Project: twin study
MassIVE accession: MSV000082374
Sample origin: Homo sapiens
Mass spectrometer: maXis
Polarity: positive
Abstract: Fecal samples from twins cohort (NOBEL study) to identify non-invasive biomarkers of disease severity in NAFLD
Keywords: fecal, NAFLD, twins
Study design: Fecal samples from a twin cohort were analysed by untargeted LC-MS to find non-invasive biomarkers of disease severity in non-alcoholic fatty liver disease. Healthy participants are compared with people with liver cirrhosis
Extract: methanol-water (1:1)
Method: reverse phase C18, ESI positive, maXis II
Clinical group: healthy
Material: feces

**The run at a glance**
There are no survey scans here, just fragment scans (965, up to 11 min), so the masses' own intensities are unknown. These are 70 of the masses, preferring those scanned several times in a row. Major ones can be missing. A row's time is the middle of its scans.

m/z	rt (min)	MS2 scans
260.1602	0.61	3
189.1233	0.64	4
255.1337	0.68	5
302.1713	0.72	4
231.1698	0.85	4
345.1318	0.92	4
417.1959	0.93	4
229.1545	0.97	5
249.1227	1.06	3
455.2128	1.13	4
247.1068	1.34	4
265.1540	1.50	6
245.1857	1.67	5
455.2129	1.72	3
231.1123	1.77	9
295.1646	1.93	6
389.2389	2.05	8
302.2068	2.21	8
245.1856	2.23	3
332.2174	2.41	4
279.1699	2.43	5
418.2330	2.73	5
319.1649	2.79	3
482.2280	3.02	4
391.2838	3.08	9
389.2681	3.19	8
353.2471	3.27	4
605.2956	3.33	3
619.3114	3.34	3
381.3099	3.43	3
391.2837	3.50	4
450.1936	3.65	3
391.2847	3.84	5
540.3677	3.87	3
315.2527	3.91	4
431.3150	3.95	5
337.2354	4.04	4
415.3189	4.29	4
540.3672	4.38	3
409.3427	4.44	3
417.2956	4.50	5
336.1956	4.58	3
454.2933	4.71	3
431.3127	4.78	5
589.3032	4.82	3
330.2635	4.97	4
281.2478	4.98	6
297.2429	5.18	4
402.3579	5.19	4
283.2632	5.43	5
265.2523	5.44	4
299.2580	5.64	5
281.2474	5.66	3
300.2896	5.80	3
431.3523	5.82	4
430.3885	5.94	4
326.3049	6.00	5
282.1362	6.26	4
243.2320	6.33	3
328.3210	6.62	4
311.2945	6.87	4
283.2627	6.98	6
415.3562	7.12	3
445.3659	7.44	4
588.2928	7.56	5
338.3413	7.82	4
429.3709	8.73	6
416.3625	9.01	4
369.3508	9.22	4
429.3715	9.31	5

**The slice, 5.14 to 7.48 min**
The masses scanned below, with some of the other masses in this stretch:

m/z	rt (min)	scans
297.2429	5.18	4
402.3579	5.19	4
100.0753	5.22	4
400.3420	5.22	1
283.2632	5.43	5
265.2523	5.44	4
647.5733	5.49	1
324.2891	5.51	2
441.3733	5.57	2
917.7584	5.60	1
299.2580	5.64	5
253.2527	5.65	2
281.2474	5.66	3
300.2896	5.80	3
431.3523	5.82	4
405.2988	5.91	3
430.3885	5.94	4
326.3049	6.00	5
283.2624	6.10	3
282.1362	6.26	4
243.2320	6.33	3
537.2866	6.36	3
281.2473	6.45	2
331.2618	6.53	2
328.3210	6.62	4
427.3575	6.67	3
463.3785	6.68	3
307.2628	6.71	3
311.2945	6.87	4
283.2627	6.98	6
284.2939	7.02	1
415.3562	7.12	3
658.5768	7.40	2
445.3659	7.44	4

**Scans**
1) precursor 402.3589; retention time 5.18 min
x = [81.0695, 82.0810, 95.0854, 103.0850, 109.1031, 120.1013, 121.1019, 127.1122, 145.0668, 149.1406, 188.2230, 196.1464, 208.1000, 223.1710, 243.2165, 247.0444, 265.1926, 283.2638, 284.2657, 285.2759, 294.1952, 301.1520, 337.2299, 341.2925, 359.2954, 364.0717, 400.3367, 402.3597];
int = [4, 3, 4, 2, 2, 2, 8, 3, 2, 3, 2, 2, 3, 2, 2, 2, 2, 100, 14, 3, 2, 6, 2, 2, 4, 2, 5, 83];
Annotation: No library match. Ranked ion formulas (unconfirmed): C23H48NO4+, score 0.20.

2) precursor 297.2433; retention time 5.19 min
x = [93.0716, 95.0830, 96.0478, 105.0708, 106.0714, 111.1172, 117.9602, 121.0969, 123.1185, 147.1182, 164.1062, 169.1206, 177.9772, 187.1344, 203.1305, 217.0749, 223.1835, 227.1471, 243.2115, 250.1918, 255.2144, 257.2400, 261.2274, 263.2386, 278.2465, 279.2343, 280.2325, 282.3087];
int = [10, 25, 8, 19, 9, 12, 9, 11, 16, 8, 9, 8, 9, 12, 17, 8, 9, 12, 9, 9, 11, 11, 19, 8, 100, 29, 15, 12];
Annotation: Ion formula C18H33O3+; adduct and structure open. A better scan would help confirm this. Much of the strong signal is not assigned to this ion.

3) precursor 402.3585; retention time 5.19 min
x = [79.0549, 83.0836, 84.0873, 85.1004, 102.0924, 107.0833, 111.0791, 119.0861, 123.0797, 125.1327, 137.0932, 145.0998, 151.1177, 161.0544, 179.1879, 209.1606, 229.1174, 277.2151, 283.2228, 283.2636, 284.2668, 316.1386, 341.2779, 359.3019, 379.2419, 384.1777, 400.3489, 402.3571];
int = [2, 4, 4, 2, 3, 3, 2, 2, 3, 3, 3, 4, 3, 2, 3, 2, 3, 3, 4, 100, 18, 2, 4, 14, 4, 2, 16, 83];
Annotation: Tentatively 2-hexadecanoyloxyethyl-bis(2-hydroxyethyl)-methylazanium, CCCCCCCCCCCCCCCC(=O)OCC[N+](C)(CCO)CCO or a related isomer (C23H48NO4, [M]+). A better scan would help confirm this.
Annotated peaks:
- 402.3571 C23H48NO4+ (precursor)
- 283.2636 C18H35O2+

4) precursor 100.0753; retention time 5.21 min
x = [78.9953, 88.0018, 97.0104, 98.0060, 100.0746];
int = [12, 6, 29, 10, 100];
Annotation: Ion formula probably C5H10NO+. A better scan would help confirm this.

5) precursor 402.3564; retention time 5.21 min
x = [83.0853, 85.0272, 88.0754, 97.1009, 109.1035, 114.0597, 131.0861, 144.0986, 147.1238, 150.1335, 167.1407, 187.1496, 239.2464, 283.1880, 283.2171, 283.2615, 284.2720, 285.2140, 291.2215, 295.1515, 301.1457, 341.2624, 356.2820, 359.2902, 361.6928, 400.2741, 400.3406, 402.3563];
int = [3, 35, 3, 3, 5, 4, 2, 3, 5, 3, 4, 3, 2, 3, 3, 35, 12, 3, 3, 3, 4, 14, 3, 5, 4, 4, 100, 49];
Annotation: Ion formula C23H48NO4+; adduct and structure open. A better scan would help confirm this.

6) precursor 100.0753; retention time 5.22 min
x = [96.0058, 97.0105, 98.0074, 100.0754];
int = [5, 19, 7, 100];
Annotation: Ion formula probably C5H10NO+.

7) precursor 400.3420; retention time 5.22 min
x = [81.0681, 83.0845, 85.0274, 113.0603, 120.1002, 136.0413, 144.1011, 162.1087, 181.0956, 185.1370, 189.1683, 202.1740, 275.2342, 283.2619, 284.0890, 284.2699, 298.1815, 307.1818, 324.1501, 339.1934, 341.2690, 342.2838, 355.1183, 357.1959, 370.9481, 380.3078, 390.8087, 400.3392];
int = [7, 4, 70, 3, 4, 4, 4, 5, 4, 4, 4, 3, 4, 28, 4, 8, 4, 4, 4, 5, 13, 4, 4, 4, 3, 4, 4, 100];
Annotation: [M+H]+ of CAR 16:0, C23H45NO4 (rule-based lipid annotation).
Annotated peaks:
- 400.3392 C23H46NO4+ (precursor)
- 341.2690 C20H37O4+ loss of C3H9N
- 283.2619 C18H35O2+
- 144.1011 C7H14NO2+
- 113.0603 C6H9O2+
- 85.0274 C4H5O2+
- 83.0845 C6H11+

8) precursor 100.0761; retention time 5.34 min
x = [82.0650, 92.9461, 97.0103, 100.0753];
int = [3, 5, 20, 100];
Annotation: Ion formula probably C5H10NO+.

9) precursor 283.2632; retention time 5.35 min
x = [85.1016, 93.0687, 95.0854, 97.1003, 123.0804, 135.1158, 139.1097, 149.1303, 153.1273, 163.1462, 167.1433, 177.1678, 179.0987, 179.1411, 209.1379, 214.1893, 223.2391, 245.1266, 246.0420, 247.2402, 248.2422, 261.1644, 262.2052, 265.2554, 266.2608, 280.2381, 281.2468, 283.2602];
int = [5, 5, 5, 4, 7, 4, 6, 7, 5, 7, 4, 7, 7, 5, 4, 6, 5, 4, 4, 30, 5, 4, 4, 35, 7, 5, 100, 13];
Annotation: Ion C18H35O2+, likely [M+H]+ of C18H34O2; structure open.

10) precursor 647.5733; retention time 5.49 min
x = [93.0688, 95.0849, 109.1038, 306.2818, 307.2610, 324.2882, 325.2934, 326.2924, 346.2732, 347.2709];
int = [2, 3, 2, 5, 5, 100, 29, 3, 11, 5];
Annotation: Ion formula probably C40H75N2O4+.
Annotated peaks:
- 347.2709 C26H35+
- 346.2732 C22H36NO2+
- 324.2882 C20H38NO2+
- 307.2610 C20H35O2+

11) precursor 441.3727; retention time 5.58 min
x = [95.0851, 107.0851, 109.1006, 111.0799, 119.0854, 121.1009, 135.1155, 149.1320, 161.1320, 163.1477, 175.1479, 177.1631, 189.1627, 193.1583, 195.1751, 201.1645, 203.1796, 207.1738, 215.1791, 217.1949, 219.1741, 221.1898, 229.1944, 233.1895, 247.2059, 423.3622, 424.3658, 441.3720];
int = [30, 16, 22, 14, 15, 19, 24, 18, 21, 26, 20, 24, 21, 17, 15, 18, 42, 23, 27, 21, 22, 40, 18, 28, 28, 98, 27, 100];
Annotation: Level 3: C30H48O2 | [M+H]+ | Soyaspongenol C or isomer | CC1(C)C=CC2(C)CCC3(C)C(=CCC4C5(C)CCC(O)C(C)(CO)C5CCC43C)C2C1. Compound class: Lipids and lipid-like molecules > Prenol lipids.
Annotated peaks:
- 441.3720 C30H49O2+ (precursor)
- 423.3622 C30H47O+ loss of H2O
- 247.2059 C17H27O+
- 233.1895 C16H25O+
- 229.1944 C17H25+
- 221.1898 C15H25O+
- 219.1741 C15H23O+
- 217.1949 C16H25+
- 215.1791 C16H23+
- 203.1796 C15H23+
- 189.1627 C14H21+
- 177.1631 C13H21+
- 175.1479 C13H19+
- 163.1477 C12H19+
- 161.1320 C12H17+
- 149.1320 C11H17+
- 121.1009 C9H13+
- 119.0854 C9H11+
- 111.0799 C7H11O+
- 109.1006 C8H13+
- 107.0851 C8H11+
- 95.0851 C7H11+

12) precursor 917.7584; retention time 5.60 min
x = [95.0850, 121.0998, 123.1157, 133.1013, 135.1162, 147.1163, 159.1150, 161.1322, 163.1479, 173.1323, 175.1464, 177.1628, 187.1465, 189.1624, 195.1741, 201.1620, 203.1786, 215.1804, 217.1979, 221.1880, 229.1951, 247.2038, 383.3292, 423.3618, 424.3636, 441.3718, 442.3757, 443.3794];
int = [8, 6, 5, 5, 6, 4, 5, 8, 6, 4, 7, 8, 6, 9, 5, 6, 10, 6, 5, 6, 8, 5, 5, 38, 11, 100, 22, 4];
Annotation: Ion formula C60H101O6+; adduct and structure open.
Annotated peaks:
- 441.3718 C30H49O2+
- 423.3618 C30H47O+
- 383.3292 C27H43O+
- 229.1951 C17H25+
- 203.1786 C15H23+
- 195.1741 C13H23O+
- 189.1624 C14H21+
- 177.1628 C13H21+
- 163.1479 C12H19+
- 161.1322 C12H17+
- 147.1163 C11H15+
- 135.1162 C10H15+
- 133.1013 C10H13+
- 123.1157 C9H15+
- 95.0850 C7H11+

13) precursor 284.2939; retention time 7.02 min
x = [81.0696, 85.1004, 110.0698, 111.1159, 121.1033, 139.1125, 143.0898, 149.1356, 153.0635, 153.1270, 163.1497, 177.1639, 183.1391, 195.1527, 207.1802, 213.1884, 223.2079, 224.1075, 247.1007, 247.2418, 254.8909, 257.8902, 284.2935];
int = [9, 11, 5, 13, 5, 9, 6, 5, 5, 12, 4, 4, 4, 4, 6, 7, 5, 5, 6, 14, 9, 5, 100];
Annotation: Ion formula probably C18H38NO+.

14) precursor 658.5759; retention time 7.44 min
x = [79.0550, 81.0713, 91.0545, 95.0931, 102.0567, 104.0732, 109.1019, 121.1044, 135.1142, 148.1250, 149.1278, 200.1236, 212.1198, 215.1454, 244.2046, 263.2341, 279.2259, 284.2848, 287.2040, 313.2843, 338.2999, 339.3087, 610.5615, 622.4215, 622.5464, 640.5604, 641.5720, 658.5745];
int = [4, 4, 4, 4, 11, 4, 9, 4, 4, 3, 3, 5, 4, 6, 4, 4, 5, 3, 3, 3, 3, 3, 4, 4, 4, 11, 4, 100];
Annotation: Ion formula probably C42H76NO4+.

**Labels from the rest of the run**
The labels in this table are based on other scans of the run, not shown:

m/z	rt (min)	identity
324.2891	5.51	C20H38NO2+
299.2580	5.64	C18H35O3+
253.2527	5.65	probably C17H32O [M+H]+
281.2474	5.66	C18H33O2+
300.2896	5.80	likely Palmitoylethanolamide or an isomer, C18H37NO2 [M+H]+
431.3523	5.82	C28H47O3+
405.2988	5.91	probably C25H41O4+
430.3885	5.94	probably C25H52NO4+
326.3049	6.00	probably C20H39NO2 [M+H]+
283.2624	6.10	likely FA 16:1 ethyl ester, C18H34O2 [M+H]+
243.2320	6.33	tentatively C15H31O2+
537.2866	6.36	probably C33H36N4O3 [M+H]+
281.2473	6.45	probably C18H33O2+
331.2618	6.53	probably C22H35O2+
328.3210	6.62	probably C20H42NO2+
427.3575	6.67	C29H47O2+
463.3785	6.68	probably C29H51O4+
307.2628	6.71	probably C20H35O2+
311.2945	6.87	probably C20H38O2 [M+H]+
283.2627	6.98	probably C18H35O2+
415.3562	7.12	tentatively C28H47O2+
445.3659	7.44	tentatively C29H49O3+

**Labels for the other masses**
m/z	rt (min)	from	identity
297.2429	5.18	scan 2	probably C18H33O3+ (the spectrum may be mixed)
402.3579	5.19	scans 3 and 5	tentatively 2-hexadecanoyloxyethyl-bis(2-hydroxyethyl)-methylazanium or an isomer, C23H48NO4 [M]+, usually a lab contaminant
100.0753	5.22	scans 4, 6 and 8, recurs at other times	tentatively C5H10NO+ (perhaps background, or a peak's tail)
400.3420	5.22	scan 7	CAR 16:0, C23H45NO4 [M+H]+
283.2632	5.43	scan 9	probably C18H34O2 [M+H]+
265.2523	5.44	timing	probably [M+H-H2O]+ of the molecule that gives 283.2632 (C18H34O2)
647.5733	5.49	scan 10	tentatively C40H75N2O4+
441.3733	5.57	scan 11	tentatively Soyaspongenol C or an isomer, C30H48O2 [M+H]+
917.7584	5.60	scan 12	C60H101O6+
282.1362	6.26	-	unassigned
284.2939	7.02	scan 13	tentatively C18H38NO+
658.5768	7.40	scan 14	tentatively C42H76NO4+

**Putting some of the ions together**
- At 5.43 min, 2 masses probably come from one molecule, C18H34O2: 283.2632 [M+H]+ and 265.2523 [M+H-H2O]+.